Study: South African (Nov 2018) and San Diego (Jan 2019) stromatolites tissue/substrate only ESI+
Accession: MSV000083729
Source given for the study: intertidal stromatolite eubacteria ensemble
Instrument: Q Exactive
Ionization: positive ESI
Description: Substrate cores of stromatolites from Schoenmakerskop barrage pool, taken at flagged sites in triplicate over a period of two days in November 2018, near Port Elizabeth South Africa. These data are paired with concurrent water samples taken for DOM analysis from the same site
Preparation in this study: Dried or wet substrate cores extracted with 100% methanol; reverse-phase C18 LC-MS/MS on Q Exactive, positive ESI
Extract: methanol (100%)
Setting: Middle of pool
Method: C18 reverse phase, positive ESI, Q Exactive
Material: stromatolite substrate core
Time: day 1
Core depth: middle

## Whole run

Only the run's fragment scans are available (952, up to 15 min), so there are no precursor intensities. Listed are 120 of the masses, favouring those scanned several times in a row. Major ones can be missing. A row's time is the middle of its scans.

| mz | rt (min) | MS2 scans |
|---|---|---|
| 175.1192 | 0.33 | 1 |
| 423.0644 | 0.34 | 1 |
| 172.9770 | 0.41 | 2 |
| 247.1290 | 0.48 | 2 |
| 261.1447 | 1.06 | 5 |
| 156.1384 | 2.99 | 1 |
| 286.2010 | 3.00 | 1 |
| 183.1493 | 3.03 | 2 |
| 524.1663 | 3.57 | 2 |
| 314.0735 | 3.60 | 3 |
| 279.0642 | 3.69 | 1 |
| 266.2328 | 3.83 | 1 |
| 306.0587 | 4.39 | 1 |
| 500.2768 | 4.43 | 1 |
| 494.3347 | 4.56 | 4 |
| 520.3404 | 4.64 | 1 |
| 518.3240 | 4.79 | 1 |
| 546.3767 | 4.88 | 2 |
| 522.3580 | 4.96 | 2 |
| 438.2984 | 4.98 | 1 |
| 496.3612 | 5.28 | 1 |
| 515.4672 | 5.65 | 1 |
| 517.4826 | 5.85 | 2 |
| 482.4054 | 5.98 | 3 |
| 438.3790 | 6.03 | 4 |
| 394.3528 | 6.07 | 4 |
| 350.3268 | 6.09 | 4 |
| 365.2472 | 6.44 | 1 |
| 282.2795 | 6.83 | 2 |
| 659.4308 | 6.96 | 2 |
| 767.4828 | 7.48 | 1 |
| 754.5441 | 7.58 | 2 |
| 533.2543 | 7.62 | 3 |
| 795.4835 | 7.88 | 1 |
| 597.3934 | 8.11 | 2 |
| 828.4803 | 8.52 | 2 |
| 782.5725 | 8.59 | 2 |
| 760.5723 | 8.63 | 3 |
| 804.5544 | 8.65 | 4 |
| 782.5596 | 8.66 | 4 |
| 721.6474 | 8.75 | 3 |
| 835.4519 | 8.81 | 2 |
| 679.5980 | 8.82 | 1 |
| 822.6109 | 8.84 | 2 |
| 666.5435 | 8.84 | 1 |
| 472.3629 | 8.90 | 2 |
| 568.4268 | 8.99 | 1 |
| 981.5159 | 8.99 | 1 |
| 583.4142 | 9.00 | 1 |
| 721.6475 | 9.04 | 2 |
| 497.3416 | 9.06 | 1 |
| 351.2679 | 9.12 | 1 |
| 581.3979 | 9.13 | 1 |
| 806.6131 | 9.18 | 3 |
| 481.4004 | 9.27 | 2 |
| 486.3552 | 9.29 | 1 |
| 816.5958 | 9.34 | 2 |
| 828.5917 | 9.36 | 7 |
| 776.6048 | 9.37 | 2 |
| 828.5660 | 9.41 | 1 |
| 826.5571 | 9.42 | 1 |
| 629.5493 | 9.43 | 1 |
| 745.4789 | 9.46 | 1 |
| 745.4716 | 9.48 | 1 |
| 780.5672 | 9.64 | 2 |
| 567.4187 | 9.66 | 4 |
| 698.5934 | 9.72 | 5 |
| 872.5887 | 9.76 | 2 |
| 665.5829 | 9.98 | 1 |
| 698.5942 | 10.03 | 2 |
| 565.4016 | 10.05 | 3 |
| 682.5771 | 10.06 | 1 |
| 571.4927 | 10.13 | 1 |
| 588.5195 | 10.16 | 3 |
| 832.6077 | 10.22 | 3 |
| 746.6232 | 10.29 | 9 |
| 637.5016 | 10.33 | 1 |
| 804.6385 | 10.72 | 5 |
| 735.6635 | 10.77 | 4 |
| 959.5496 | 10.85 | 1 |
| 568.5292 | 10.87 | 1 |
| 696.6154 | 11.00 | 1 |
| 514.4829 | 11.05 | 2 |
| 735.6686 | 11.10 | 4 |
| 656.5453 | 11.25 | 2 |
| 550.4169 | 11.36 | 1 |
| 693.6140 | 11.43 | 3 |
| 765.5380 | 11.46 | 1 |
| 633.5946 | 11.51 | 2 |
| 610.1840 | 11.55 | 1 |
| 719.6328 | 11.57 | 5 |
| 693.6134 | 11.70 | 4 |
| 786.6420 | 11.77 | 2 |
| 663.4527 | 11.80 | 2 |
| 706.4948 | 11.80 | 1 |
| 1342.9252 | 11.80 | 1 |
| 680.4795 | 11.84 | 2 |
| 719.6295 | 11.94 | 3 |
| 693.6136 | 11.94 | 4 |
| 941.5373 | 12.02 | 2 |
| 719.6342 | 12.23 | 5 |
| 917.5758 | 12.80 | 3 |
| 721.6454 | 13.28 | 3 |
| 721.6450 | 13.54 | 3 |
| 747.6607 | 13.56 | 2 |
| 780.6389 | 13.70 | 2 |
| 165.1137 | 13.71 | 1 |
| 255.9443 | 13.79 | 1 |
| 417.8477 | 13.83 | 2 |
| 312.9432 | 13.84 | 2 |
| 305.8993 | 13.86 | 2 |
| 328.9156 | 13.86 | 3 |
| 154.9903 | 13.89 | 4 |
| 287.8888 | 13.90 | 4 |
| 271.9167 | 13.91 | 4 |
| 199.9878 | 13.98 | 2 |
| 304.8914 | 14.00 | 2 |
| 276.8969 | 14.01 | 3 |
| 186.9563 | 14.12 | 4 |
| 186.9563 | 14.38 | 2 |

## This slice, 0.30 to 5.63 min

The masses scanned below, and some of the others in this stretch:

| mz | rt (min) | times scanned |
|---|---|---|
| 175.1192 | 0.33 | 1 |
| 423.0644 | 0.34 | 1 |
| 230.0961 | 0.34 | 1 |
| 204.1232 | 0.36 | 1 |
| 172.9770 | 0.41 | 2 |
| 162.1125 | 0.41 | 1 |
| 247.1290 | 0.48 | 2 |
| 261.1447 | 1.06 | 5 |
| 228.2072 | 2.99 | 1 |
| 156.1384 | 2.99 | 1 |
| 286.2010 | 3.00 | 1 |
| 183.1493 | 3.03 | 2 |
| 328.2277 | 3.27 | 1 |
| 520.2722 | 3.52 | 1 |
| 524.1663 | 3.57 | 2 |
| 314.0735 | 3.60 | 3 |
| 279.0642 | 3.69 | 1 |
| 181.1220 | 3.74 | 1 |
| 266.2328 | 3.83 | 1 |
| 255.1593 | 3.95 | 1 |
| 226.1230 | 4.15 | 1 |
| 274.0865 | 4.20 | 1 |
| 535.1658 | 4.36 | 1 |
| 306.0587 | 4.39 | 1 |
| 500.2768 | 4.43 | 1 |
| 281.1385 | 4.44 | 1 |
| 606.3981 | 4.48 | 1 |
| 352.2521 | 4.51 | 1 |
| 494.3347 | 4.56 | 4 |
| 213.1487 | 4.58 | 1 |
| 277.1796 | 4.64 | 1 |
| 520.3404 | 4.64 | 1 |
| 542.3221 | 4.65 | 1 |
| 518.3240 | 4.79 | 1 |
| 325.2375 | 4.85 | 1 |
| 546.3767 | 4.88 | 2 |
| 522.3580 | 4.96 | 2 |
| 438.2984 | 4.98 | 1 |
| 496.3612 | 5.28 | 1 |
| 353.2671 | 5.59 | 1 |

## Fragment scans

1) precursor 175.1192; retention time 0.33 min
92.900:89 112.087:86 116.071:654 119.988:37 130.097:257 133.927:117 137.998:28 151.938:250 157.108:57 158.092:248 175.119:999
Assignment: Ion C6H15N4O2+, likely [M+H]+ of C6H14N4O2; structure open. Estimated probability 0.94.
Peaks:
  175.119 = precursor
  158.092 = C6H12N3O2+
  157.108 = C6H13N4O+
  130.097 = C5H12N3O+
  116.071 = C5H10NO2+
  112.087 = C5H10N3+
Chance of each structure for C6H14N4O2 [M+H]+:
  36% Arginine, NC(N)=NCCCC(N)C(=O)O
  64% other

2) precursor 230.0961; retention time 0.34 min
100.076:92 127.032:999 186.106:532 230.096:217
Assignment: The ion is C9H16N3O2S+. Estimated probability 1.00. Class: Carboxylic acids and derivatives.
Peaks:
  230.096 = precursor
  186.106 = C8H16N3S+
  127.032 = C5H7N2S+
  100.076 = C5H10NO+

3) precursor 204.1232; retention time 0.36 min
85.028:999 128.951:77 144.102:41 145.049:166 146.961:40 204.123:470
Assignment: Best structure, with high confidence: Acetylcarnitine, CC(=O)OC(CC(=O)O)C[N+](C)(C)C (C9H18NO4, [M]+). Estimated probability 0.96.
Peaks:
  204.123 = precursor
  145.049 = C6H9O4+
  144.102 = C7H14NO2+
  85.028 = C4H5O2+ acylcarnitine marker
Chance of each structure for C9H18NO4 [M]+:
  96% Acetylcarnitine, CC(=O)OC(CC(=O)O)C[N+](C)(C)C
  4% other

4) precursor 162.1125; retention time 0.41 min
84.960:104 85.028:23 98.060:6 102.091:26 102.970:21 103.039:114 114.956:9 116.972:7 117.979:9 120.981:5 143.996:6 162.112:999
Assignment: The ion is C7H16NO3+. Estimated probability 1.00.
Peaks:
  162.112 = precursor
  103.039 = C4H7O3+
  102.091 = C5H12NO+
  98.060 = C5H8NO+
  85.028 = C4H5O2+

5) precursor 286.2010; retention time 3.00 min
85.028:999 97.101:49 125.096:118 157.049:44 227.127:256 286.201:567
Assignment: The ion is C15H28NO4+. Estimated probability 1.00.
Peaks:
  286.201 = precursor
  227.127 = C12H19O4+
  157.049 = C7H9O4+
  125.096 = C8H13O+
  97.101 = C7H13+
  85.028 = C4H5O2+

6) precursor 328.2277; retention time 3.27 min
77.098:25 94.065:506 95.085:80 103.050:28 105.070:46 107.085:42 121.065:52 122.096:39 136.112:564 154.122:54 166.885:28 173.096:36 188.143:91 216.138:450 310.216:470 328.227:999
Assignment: Ion C21H30NO2+, likely [M+H]+ of C21H29NO2; structure open. Estimated probability 0.86.
Peaks:
  328.227 = precursor
  310.216 = C21H28NO+
  216.138 = C14H18NO+
  188.143 = C13H18N+
  173.096 = C12H13O+
  154.122 = C9H16NO+
  136.112 = C9H14N+
  122.096 = C8H12N+
  121.065 = C8H9O+
  107.085 = C8H11+
  105.070 = C8H9+
  95.085 = C7H11+
  94.065 = C6H8N+

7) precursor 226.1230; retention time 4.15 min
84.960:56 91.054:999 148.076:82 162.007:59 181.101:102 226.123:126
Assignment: The ion is C15H16NO+. Estimated probability 1.00.
Peaks:
  226.123 = precursor
  181.101 = C14H13+
  148.076 = C9H10NO+
  91.054 = C7H7+

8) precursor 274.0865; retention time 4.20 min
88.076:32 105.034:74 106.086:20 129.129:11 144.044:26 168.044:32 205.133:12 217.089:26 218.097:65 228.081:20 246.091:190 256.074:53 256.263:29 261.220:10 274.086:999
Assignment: Ion C18H12NO2+, likely [M+H]+ of C18H11NO2; structure open. Estimated probability 0.91.
Peaks:
  274.086 = precursor
  256.074 = C18H10NO+
  246.091 = C17H12NO+
  228.081 = C17H10N+
  218.097 = C16H12N+
  217.089 = C16H11N+•
  168.044 = C11H6NO+
  144.044 = C9H6NO+
  105.034 = C7H5O+
Chance of each structure for C18H11NO2 [M+H]+:
  12% 2-(1H-indol-3-yl)naphthalene-1,4-dione, O=C1C=C(c2c[nH]c3ccccc23)C(=O)c2ccccc21
  6% 1-phenyl-9H-carbazole-3,4-dione, O=C1C=C(c2ccccc2)c2[nH]c3ccccc3c2C1=O
  5% Quinoline Yellow SS, O=C1c2ccccc2C(=O)C1c1ccc2ccccc2n1
  5% O=C1C=C(c2ccccc2)C(=O)c2c1[nH]c1ccccc21 (in silico)
  72% other

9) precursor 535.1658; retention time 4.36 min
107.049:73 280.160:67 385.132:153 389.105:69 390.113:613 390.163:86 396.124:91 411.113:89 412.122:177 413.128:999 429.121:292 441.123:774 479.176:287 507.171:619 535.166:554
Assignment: Ion C35H23N2O4+, likely [M+H]+ of C35H22N2O4; structure open. Estimated probability 0.92.
Peaks:
  535.166 = precursor
  507.171 = C34H23N2O3+
  479.176 = C33H23N2O2+
  441.123 = C29H17N2O3+
  429.121 = C28H17N2O3+
  413.128 = C28H17N2O2+
  411.113 = C28H15N2O2+
  396.124 = C25H18NO4+
  390.113 = C26H16NO3+
  385.132 = C27H17N2O+
  107.049 = C7H7O+
Chance of each structure for C35H22N2O4 [M+H]+:
  14% O=C1C(=Cc2ccc(O)cc2)c2[nH]c3ccccc3c2C1=C1C(=O)C(c2ccc(O)cc2)c2[nH]c3ccccc3c21 (in silico)
  86% other

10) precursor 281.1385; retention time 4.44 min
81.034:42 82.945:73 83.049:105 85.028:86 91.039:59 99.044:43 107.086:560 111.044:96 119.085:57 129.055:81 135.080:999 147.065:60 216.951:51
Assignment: The ion is C15H21O5+. Estimated probability 0.99.
Peaks:
  147.065 = C6H11O4+
  135.080 = C9H11O+
  129.055 = C6H9O3+
  119.085 = C9H11+
  111.044 = C6H7O2+
  107.086 = C8H11+
  99.044 = C5H7O2+
  91.039 = C3H7O3+
  85.028 = C4H5O2+
  83.049 = C5H7O+
  81.034 = C5H5O+
Chance of each structure for C15H22O6 [M+H-H2O]+:
  9% Cc1ccc(C2OC(CO)C(O)C(C(O)CO)O2)cc1C
  5% Cc1ccc(C2OCC(O)C(C(O)C(O)CO)O2)c(C)c1
  86% other

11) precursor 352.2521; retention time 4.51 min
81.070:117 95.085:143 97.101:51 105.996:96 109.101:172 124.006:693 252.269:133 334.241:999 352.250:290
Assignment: Ion C17H38NO4S+, likely [M+H]+ of C17H37NO4S; structure open. Estimated probability 0.99.
Peaks:
  352.250 = precursor
  334.241 = C17H36NO3S+
  252.269 = C17H34N+
  124.006 = C2H6NO3S+
  109.101 = C8H13+
  105.996 = C2H4NO2S+
  97.101 = C7H13+
  95.085 = C7H11+
  81.070 = C6H9+

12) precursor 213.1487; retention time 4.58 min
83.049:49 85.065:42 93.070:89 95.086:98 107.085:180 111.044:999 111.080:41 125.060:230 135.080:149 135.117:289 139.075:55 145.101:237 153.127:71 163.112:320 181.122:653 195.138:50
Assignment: The ion is C12H21O3+. Estimated probability 1.00.
Peaks:
  195.138 = C12H19O2+
  181.122 = C11H17O2+
  163.112 = C11H15O+
  153.127 = C10H17O+
  145.101 = C11H13+
  139.075 = C8H11O2+
  135.117 = C10H15+
  135.080 = C9H11O+
  125.060 = C7H9O2+
  111.080 = C7H11O+
  111.044 = C6H7O2+
  107.085 = C8H11+
  95.086 = C7H11+
  93.070 = C7H9+
  85.065 = C5H9O+
  83.049 = C5H7O+

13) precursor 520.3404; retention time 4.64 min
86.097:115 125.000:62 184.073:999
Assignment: Probably LPC 18:2, C26H50NO7P, as [M+H]+. Estimated probability 0.83.
Peaks:
  184.073 = C5H15NO4P+
  125.000 = C2H6O4P+
  86.097 = C5H12N+

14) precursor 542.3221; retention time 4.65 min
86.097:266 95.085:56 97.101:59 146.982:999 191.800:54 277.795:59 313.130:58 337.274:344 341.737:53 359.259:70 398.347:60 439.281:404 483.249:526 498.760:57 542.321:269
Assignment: Comes out with scan 13, and together they fit one molecule, C26H50NO7P, as [M+H]+ there and [M+Na]+ here. That would make the ion C26H50NNaO7P+.
Peaks:
  542.321 = precursor
  483.249 = C23H41NaO7P+
  359.259 = C23H35O3+
  337.274 = C21H37O3+
  146.982 = C2H5NaO4P+
  97.101 = C7H13+
  95.085 = C7H11+
  86.097 = C5H12N+

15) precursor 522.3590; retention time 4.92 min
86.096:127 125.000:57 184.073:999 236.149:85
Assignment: Tentative composition C26H53NO7P+. This scan alone may not settle the call. Estimated probability 0.87.
Peaks:
  184.073 = C5H15NO4P+
  125.000 = C2H6O4P+
  86.096 = C5H12N+

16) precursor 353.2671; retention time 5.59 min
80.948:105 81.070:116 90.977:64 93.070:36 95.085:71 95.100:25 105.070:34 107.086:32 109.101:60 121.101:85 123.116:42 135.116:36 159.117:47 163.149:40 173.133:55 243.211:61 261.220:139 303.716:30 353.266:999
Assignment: The ion is C21H37O4+. Estimated probability 1.00.
Peaks:
  353.266 = precursor
  261.220 = C18H29O+
  243.211 = C18H27+
  173.133 = C13H17+
  163.149 = C12H19+
  159.117 = C12H15+
  135.116 = C10H15+
  123.116 = C9H15+
  121.101 = C9H13+
  109.101 = C8H13+
  107.086 = C8H11+
  105.070 = C8H9+
  95.085 = C7H11+
  93.070 = C7H9+
  81.070 = C6H9+

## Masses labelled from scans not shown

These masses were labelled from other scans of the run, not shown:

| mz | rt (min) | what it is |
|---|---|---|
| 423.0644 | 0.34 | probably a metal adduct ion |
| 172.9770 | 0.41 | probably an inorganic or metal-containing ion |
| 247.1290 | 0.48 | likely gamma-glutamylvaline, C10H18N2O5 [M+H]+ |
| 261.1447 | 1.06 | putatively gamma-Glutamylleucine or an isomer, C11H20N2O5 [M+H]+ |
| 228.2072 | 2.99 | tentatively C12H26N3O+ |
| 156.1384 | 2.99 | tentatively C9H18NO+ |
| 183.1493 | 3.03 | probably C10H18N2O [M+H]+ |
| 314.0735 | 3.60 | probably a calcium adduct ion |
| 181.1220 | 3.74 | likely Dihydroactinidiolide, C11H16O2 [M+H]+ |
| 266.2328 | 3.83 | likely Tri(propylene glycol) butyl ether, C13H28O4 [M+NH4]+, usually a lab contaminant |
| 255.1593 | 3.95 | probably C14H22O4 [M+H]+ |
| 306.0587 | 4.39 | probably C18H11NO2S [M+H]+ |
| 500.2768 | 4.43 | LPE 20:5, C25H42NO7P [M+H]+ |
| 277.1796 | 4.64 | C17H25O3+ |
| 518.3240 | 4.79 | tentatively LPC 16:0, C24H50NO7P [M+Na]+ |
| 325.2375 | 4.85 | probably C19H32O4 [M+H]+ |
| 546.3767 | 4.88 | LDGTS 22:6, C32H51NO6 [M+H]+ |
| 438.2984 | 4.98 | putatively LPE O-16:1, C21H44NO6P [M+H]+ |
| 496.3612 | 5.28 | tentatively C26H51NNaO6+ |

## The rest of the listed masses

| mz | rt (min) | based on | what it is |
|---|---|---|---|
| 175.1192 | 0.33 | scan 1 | probably C6H14N4O2 [M+H]+ |
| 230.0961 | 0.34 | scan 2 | C9H16N3O2S+ |
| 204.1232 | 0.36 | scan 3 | Acetylcarnitine, C9H18NO4 [M]+ |
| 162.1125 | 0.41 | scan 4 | C7H16NO3+ |
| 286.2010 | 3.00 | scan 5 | C15H28NO4+ |
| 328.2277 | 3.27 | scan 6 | probably C21H29NO2 [M+H]+ |
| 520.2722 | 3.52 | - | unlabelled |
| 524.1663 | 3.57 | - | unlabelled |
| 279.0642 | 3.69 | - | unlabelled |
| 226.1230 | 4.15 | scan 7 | C15H16NO+ |
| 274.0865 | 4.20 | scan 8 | probably C18H11NO2 [M+H]+ |
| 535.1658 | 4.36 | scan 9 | probably C35H22N2O4 [M+H]+ |
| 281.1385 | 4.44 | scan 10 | C15H21O5+ |
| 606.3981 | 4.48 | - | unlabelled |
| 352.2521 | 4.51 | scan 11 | probably C17H37NO4S [M+H]+ |
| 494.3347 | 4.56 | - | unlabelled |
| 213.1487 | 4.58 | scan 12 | C12H21O3+ |
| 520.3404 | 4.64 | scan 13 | likely LPC 18:2, C26H50NO7P [M+H]+ |
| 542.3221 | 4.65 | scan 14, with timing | probably [M+Na]+ of the molecule that gives 520.3404 (likely LPC 18:2) |
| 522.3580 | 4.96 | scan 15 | tentatively C26H53NO7P+ |
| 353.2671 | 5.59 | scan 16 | C21H37O4+ |

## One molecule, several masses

- At 4.64 min, 2 masses probably come from one molecule, likely LPC 18:2 (C26H50NO7P): 520.3404 [M+H]+ and 542.3221 [M+Na]+.